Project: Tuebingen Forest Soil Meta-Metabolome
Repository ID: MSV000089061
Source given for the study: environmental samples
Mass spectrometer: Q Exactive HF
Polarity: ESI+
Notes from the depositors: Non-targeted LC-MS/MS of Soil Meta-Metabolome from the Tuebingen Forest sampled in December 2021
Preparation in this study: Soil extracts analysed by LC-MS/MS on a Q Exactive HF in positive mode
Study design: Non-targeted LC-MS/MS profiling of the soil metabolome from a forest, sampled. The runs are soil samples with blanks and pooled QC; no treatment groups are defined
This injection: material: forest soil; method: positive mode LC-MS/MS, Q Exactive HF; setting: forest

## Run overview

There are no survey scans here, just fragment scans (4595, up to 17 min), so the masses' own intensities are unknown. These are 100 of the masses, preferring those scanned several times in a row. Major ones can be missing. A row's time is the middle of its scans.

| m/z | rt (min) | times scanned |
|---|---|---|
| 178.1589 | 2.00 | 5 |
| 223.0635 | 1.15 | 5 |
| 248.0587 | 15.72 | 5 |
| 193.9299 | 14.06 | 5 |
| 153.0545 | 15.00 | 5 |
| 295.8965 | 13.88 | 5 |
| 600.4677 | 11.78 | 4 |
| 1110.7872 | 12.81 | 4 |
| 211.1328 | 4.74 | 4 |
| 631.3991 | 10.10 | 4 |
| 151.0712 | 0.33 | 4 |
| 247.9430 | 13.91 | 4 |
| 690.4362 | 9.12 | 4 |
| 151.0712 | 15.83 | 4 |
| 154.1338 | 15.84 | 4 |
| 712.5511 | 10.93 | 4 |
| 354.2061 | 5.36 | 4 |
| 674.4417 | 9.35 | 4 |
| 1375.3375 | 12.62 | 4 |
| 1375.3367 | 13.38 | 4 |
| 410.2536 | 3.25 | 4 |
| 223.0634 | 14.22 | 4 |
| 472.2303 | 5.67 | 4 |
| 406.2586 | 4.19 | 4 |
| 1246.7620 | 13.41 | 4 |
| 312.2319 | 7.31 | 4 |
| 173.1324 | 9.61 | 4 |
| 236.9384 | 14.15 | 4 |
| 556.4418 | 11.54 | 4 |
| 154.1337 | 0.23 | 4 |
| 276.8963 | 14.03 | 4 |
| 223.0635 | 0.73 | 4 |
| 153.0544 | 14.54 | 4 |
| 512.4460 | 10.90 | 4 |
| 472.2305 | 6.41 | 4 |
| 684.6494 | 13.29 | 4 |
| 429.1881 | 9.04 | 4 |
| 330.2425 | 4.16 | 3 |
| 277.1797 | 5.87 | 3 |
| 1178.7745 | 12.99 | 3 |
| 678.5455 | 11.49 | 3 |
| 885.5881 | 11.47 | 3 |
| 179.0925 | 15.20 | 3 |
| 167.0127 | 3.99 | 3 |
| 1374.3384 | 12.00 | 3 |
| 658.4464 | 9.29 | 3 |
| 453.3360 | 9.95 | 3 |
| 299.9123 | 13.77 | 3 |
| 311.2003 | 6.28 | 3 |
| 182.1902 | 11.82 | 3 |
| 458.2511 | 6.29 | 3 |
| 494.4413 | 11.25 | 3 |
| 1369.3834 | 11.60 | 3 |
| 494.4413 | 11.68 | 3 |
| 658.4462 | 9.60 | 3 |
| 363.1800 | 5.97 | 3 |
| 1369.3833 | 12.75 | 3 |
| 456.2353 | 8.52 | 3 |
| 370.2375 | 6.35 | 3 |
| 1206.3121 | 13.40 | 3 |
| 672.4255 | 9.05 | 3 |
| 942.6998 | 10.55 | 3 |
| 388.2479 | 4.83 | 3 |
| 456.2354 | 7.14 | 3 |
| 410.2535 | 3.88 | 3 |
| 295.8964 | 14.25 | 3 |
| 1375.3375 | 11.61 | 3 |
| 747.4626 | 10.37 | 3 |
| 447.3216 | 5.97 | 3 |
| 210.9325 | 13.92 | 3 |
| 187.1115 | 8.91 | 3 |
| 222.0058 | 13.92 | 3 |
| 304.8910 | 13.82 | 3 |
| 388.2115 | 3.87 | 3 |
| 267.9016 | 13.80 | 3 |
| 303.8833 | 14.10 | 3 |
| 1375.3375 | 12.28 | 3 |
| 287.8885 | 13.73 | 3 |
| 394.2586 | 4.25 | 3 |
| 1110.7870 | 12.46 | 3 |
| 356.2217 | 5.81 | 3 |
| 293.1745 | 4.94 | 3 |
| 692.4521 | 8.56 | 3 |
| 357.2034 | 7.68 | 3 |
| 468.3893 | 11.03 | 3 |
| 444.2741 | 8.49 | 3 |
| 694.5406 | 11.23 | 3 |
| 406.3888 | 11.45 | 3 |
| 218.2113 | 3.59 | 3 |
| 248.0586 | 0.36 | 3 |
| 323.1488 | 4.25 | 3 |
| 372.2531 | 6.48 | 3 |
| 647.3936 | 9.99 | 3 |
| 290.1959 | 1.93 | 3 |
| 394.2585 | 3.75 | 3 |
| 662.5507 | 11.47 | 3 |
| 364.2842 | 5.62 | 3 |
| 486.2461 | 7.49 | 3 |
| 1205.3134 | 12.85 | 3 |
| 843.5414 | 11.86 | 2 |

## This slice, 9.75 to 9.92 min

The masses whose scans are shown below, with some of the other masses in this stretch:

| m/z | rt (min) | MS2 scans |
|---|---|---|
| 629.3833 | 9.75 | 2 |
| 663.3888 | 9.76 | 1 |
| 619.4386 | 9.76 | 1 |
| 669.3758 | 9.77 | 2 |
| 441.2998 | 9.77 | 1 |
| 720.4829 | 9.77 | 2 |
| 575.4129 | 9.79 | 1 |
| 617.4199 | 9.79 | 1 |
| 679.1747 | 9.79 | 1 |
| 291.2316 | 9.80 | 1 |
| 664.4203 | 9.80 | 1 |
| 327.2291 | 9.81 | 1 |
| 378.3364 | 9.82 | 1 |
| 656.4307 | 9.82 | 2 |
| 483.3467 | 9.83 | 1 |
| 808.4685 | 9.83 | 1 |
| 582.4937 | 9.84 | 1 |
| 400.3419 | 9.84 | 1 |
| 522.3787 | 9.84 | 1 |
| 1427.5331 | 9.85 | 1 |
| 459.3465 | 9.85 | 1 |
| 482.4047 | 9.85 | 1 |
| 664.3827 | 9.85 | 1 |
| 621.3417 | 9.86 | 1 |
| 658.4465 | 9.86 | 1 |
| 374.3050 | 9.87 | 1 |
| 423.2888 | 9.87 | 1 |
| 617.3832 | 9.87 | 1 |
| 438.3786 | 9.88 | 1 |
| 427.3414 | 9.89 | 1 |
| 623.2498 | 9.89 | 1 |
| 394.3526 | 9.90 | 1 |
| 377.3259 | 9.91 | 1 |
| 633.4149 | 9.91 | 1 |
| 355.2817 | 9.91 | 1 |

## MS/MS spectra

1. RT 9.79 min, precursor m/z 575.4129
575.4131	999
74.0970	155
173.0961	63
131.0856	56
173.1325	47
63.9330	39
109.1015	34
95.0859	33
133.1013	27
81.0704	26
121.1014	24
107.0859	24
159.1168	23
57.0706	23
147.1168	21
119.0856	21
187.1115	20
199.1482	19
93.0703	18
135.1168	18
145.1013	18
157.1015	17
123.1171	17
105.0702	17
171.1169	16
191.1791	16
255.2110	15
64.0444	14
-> Ion formula probably C29H60NaO9+. Another ion of the same compound would help confirm this.
Fragment ions:
  m/z 575.4131 C29H60NaO9+ precursor
  m/z 255.2110 C19H27+
  m/z 199.1482 C15H19+
  m/z 191.1791 C14H23+
  m/z 187.1115 C13H15O+
  m/z 173.0961 C12H13O+
  m/z 157.1015 C12H13+
  m/z 123.1171 C9H15+
  m/z 119.0856 C9H11+
  m/z 109.1015 C8H13+
  m/z 107.0859 C8H11+
  m/z 105.0702 C8H9+
  m/z 95.0859 C7H11+
  m/z 93.0703 C7H9+
  m/z 81.0704 C6H9+
  m/z 57.0706 C4H9+

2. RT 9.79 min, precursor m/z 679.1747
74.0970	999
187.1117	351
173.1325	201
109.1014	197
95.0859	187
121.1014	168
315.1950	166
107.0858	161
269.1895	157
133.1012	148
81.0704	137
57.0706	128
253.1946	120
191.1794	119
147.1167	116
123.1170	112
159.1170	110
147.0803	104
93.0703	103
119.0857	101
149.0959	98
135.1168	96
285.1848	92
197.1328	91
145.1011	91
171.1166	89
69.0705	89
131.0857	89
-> Fragments with one fitting formula: 149.0959 C10H13O+, 123.1170 C9H15+, 119.0857 C9H11+, 109.1014 C8H13+, 107.0858 C8H11+, 95.0859 C7H11+, 93.0703 C7H9+, 81.0704 C6H9+.

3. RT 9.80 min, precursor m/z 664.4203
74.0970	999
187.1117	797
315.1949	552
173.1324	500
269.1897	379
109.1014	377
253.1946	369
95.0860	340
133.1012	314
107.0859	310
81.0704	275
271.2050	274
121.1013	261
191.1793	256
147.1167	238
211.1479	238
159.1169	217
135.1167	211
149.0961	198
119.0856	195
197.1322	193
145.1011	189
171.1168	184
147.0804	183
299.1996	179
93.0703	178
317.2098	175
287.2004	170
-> Fragments with one fitting formula: 149.0961 C10H13O+, 119.0856 C9H11+, 109.1014 C8H13+, 107.0859 C8H11+, 95.0860 C7H11+, 93.0703 C7H9+, 81.0704 C6H9+.

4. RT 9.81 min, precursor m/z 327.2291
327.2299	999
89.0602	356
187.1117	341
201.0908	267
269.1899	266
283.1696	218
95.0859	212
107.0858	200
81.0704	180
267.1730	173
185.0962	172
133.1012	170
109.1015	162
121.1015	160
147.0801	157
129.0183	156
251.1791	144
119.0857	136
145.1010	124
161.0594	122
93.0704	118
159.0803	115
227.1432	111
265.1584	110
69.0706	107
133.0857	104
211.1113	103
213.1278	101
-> Ion formula probably C17H36KO3+. Another ion of the same compound would help confirm this.

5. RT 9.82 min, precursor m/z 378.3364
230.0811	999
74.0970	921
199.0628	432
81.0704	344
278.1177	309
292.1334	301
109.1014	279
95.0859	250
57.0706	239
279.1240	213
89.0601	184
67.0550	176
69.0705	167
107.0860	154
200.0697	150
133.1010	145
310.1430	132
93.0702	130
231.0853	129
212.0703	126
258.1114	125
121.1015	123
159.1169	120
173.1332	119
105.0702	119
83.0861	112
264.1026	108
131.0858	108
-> Ion formula C24H44NO2+; adduct and structure open. This scan alone may not settle the call.
Fragment ions:
  m/z 109.1014 C8H13+
  m/z 107.0860 C8H11+
  m/z 105.0702 C8H9+
  m/z 95.0859 C7H11+
  m/z 93.0702 C7H9+
  m/z 83.0861 C6H11+
  m/z 81.0704 C6H9+
  m/z 69.0705 C5H9+
  m/z 67.0550 C5H7+
  m/z 57.0706 C4H9+

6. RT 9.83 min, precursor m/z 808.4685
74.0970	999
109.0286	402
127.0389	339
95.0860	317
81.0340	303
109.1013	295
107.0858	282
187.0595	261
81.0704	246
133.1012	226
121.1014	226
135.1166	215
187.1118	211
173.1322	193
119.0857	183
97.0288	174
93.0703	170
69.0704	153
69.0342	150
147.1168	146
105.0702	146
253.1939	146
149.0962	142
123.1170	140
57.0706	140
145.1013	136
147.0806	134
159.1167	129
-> Ion formula probably C39H70NO16+.
Fragment ions:
  m/z 187.1118 C13H15O+
  m/z 187.0595 C8H11O5+
  m/z 149.0962 C10H13O+
  m/z 147.0806 C10H11O+
  m/z 127.0389 C6H7O3+
  m/z 123.1170 C9H15+
  m/z 119.0857 C9H11+
  m/z 109.1013 C8H13+
  m/z 109.0286 C6H5O2+
  m/z 107.0858 C8H11+
  m/z 105.0702 C8H9+
  m/z 97.0288 C5H5O2+
  m/z 95.0860 C7H11+
  m/z 93.0703 C7H9+
  m/z 81.0704 C6H9+
  m/z 81.0340 C5H5O+
  m/z 69.0704 C5H9+
  m/z 69.0342 C4H5O+
  m/z 57.0706 C4H9+

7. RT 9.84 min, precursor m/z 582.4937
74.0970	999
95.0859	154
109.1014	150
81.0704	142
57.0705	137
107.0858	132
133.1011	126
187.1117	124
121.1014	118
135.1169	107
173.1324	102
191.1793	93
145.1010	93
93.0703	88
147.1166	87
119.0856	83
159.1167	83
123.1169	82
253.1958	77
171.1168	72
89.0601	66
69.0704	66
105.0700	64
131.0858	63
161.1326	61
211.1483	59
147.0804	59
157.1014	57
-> Fragments with one fitting formula: 161.1326 C12H17+, 157.1014 C12H13+, 123.1169 C9H15+, 119.0856 C9H11+, 109.1014 C8H13+, 107.0858 C8H11+, 105.0700 C8H9+, 95.0859 C7H11+, 93.0703 C7H9+, 89.0601 C4H9O2+.

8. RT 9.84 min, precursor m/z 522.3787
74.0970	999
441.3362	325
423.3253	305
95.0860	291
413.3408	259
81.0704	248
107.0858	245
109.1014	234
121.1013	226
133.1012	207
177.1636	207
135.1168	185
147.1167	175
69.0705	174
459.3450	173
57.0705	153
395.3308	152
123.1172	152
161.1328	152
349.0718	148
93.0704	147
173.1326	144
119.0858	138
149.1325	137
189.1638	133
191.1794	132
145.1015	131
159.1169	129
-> Ion formula C30H52NO6+; adduct and structure open.
Fragment ions:
  m/z 441.3362 C29H45O3+
  m/z 423.3253 C29H43O2+
  m/z 413.3408 C28H45O2+
  m/z 395.3308 C28H43O+
  m/z 191.1794 C14H23+
  m/z 189.1638 C14H21+
  m/z 177.1636 C13H21+
  m/z 161.1328 C12H17+
  m/z 149.1325 C11H17+
  m/z 123.1172 C9H15+
  m/z 119.0858 C9H11+
  m/z 109.1014 C8H13+
  m/z 107.0858 C8H11+
  m/z 95.0860 C7H11+
  m/z 93.0704 C7H9+
  m/z 81.0704 C6H9+
  m/z 69.0705 C5H9+
  m/z 57.0705 C4H9+

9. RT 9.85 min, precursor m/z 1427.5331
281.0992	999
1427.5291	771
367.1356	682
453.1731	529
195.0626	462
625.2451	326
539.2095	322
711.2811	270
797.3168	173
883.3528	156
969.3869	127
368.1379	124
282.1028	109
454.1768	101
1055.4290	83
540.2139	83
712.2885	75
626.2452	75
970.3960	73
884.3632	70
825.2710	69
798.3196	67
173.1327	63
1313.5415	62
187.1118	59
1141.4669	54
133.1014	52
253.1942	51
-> No confident match or formula.

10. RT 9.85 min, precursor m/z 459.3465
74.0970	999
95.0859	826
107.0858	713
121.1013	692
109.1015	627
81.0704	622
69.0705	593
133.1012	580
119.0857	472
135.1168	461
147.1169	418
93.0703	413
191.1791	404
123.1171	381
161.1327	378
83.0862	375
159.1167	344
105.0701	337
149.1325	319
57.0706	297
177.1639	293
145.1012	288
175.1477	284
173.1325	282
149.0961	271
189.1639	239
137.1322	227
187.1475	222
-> Likely formula C29H46O4 ([M+H]+, ion C29H47O4+).
Fragment ions:
  m/z 191.1791 C14H23+
  m/z 189.1639 C14H21+
  m/z 187.1475 C14H19+
  m/z 177.1639 C13H21+
  m/z 175.1477 C13H19+
  m/z 161.1327 C12H17+
  m/z 149.1325 C11H17+
  m/z 149.0961 C10H13O+
  m/z 137.1322 C10H17+
  m/z 123.1171 C9H15+
  m/z 119.0857 C9H11+
  m/z 109.1015 C8H13+
  m/z 107.0858 C8H11+
  m/z 105.0701 C8H9+
  m/z 95.0859 C7H11+
  m/z 93.0703 C7H9+
  m/z 83.0862 C6H11+
  m/z 81.0704 C6H9+
  m/z 69.0705 C5H9+
  m/z 57.0706 C4H9+

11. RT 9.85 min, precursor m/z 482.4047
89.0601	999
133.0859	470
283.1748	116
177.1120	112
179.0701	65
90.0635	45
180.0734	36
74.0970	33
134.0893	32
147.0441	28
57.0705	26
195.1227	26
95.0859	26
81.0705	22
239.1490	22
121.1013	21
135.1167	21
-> Likely formula C25H52O7 ([M+NH4]+, ion C25H56NO7+). Class: Organooxygen compounds.
Ranked candidates for C25H52O7 [M+NH4]+:
  CCCCCCCCCCCCCOCCOCCOCCOCCOCCOCCO (28%)
  CCCCCCCCCCCC(C)OCCOCCOCCOCCOCCOCCO (in silico) (6%)
  none of these (66%)
Fragment ions:
  m/z 283.1748 C12H27O7+

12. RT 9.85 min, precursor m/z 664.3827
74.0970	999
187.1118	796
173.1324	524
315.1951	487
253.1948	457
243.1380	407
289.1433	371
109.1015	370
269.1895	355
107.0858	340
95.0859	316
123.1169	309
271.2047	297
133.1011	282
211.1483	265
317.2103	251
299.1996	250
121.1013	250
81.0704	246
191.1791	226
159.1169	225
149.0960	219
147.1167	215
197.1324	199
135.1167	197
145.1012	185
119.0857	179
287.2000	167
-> Fragments with one fitting formula: 149.0960 C10H13O+, 123.1169 C9H15+, 119.0857 C9H11+, 109.1015 C8H13+, 107.0858 C8H11+, 95.0859 C7H11+.

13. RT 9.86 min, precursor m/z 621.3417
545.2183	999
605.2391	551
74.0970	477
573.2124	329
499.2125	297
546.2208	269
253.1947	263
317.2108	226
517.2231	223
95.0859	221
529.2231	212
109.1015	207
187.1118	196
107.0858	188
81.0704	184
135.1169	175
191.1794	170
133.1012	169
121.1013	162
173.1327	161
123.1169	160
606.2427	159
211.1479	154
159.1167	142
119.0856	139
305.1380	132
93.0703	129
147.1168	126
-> Fragments with one fitting formula: 123.1169 C9H15+, 119.0856 C9H11+, 109.1015 C8H13+, 107.0858 C8H11+, 95.0859 C7H11+, 93.0703 C7H9+.

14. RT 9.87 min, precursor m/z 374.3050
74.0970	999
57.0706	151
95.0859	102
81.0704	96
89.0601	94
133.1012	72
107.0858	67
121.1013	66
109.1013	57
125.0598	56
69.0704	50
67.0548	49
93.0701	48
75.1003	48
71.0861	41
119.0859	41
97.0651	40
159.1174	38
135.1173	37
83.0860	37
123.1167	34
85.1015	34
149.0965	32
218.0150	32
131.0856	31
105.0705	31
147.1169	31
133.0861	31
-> Ion formula C24H40NO2+; adduct and structure open.
Fragment ions:
  m/z 125.0598 C7H9O2+
  m/z 119.0859 C9H11+
  m/z 109.1013 C8H13+
  m/z 107.0858 C8H11+
  m/z 97.0651 C6H9O+
  m/z 95.0859 C7H11+
  m/z 93.0701 C7H9+
  m/z 81.0704 C6H9+
  m/z 74.0970 C4H12N+
  m/z 71.0861 C5H11+
  m/z 69.0704 C5H9+
  m/z 67.0548 C5H7+
  m/z 57.0706 C4H9+

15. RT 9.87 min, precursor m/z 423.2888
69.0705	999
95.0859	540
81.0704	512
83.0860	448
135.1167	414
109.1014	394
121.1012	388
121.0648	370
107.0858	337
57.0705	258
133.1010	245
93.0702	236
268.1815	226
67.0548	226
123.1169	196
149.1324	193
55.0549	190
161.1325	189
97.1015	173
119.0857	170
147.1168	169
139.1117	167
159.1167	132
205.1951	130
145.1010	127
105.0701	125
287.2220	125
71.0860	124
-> Ion formula C28H39O3+; adduct and structure open.
Fragment ions:
  m/z 268.1815 C19H24O+•
  m/z 205.1951 C15H25+
  m/z 161.1325 C12H17+
  m/z 149.1324 C11H17+
  m/z 139.1117 C9H15O+
  m/z 123.1169 C9H15+
  m/z 121.0648 C8H9O+
  m/z 119.0857 C9H11+
  m/z 109.1014 C8H13+
  m/z 107.0858 C8H11+
  m/z 105.0701 C8H9+
  m/z 97.1015 C7H13+
  m/z 95.0859 C7H11+
  m/z 93.0702 C7H9+
  m/z 83.0860 C6H11+
  m/z 81.0704 C6H9+
  m/z 71.0860 C5H11+
  m/z 69.0705 C5H9+
  m/z 67.0548 C5H7+
  m/z 57.0705 C4H9+
  m/z 55.0549 C4H7+

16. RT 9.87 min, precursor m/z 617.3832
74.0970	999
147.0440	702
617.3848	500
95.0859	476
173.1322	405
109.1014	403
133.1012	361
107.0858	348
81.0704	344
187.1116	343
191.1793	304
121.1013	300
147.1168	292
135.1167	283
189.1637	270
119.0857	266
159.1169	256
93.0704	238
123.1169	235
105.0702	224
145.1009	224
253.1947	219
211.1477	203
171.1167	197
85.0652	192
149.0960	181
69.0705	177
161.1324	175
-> Fragments with one fitting formula: 161.1324 C12H17+, 149.0960 C10H13O+, 123.1169 C9H15+, 119.0857 C9H11+, 109.1014 C8H13+, 107.0858 C8H11+, 105.0702 C8H9+, 95.0859 C7H11+, 93.0704 C7H9+, 85.0652 C5H9O+.

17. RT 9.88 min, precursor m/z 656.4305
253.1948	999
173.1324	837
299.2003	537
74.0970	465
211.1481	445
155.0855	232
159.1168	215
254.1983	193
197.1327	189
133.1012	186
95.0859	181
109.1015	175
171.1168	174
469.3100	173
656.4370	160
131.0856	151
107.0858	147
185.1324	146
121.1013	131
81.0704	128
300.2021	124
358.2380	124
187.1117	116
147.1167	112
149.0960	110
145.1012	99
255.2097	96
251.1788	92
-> Candidate ion formulas, none certain: C42H58NO5+, score 0.59. Under C42H58NO5+: fragment formulas: 469.3100 C33H41O2+, 358.2380 C22H32NO3+, 299.2003 C20H27O2+, 253.1948 C19H25+, 251.1788 C19H23+, 211.1481 C16H19+, 197.1327 C15H17+, 187.1117 C13H15O+, 185.1324 C14H17+, 155.0855 C12H11+, 149.0960 C10H13O+, 109.1015 C8H13+, 107.0858 C8H11+, 95.0859 C7H11+, 81.0704 C6H9+, 74.0970 C4H12N+.

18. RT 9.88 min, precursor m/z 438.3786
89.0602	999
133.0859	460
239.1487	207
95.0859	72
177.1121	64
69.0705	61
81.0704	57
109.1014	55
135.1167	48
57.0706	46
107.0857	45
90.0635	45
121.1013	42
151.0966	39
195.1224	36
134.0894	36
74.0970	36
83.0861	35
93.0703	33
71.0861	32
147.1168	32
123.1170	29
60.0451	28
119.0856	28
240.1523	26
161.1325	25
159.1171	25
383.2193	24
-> Likely formula C23H48O6 ([M+NH4]+, ion C23H52NO6+).
Ranked candidates for C23H48O6 [M+NH4]+:
  2-[2-[2-[2-(2-tridecoxyethoxy)ethoxy]ethoxy]ethoxy]ethanol, CCCCCCCCCCCCCOCCOCCOCCOCCOCCO (19%)
  CCCCCCCCCCCC(C)OCCOCCOCCOCCOCCO (in silico) (13%)
  none of these (68%)
Fragment ions:
  m/z 239.1487 C10H23O6+
  m/z 109.1014 C8H13+
  m/z 107.0857 C8H11+
  m/z 95.0859 C7H11+
  m/z 81.0704 C6H9+
  m/z 69.0705 C5H9+
  m/z 57.0706 C4H9+

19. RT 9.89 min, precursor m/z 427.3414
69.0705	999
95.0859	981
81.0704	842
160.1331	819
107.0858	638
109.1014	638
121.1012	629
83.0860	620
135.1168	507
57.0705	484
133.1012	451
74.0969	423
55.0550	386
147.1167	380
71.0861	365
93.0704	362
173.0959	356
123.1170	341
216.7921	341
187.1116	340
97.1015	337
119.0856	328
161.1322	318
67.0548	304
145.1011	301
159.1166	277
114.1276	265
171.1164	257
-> Ion formula probably C25H47O5+.
Fragment ions:
  m/z 187.1116 C13H15O+
  m/z 173.0959 C12H13O+
  m/z 161.1322 C12H17+
  m/z 123.1170 C9H15+
  m/z 119.0856 C9H11+
  m/z 109.1014 C8H13+
  m/z 107.0858 C8H11+
  m/z 97.1015 C7H13+
  m/z 95.0859 C7H11+
  m/z 93.0704 C7H9+
  m/z 83.0860 C6H11+
  m/z 81.0704 C6H9+
  m/z 71.0861 C5H11+
  m/z 69.0705 C5H9+
  m/z 67.0548 C5H7+
  m/z 57.0705 C4H9+
  m/z 55.0550 C4H7+

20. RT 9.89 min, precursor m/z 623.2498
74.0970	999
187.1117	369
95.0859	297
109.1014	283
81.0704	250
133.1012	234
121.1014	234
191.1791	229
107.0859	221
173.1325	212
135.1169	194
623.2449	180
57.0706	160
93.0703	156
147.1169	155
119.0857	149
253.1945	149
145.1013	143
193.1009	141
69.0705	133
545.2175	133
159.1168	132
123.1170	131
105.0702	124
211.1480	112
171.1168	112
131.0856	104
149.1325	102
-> Fragments with one fitting formula: 149.1325 C11H17+, 123.1170 C9H15+, 119.0857 C9H11+, 109.1014 C8H13+, 107.0859 C8H11+, 105.0702 C8H9+, 95.0859 C7H11+, 93.0703 C7H9+.

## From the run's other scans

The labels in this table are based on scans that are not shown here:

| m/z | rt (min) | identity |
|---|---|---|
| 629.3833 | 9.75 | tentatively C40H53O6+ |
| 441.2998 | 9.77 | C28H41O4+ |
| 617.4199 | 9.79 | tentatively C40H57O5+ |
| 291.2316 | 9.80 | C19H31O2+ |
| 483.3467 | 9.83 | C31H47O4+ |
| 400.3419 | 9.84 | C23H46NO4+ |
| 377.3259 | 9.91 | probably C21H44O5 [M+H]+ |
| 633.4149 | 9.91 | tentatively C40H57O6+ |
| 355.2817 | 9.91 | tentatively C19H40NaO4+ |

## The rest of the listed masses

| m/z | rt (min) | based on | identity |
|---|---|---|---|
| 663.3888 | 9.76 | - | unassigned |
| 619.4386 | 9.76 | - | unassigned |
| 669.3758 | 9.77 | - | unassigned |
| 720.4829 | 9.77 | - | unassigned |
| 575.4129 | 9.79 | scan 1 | tentatively C29H60NaO9+ |
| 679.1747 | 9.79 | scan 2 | unassigned |
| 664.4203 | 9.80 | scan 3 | unassigned |
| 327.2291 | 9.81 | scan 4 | tentatively C17H36KO3+ |
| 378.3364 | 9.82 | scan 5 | probably C24H44NO2+ |
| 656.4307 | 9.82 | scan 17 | unassigned |
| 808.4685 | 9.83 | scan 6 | tentatively C39H70NO16+ |
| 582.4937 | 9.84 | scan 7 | unassigned |
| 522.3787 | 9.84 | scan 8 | C30H52NO6+ |
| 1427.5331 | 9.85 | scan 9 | unassigned |
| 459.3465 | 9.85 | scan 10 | probably C29H46O4 [M+H]+ |
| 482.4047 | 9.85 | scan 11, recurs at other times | probably C25H52O7 [M+NH4]+ (perhaps background, or a peak's tail) |
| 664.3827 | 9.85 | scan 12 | unassigned |
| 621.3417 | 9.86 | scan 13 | unassigned |
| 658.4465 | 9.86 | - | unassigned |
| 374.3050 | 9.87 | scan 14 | C24H40NO2+ |
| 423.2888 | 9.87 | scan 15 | C28H39O3+ |
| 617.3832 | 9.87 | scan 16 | unassigned |
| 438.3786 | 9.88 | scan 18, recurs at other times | probably C23H48O6 [M+NH4]+ (perhaps background, or a peak's tail) |
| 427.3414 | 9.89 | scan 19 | tentatively C25H47O5+ |
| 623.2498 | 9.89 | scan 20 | unassigned |
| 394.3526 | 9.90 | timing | probably [M+NH4]+ of the molecule that gives 377.3259 (C21H44O5) |

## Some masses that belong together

- At 9.91 min, 2 masses probably come from one molecule, C21H44O5: 377.3259 [M+H]+ and 394.3526 [M+NH4]+.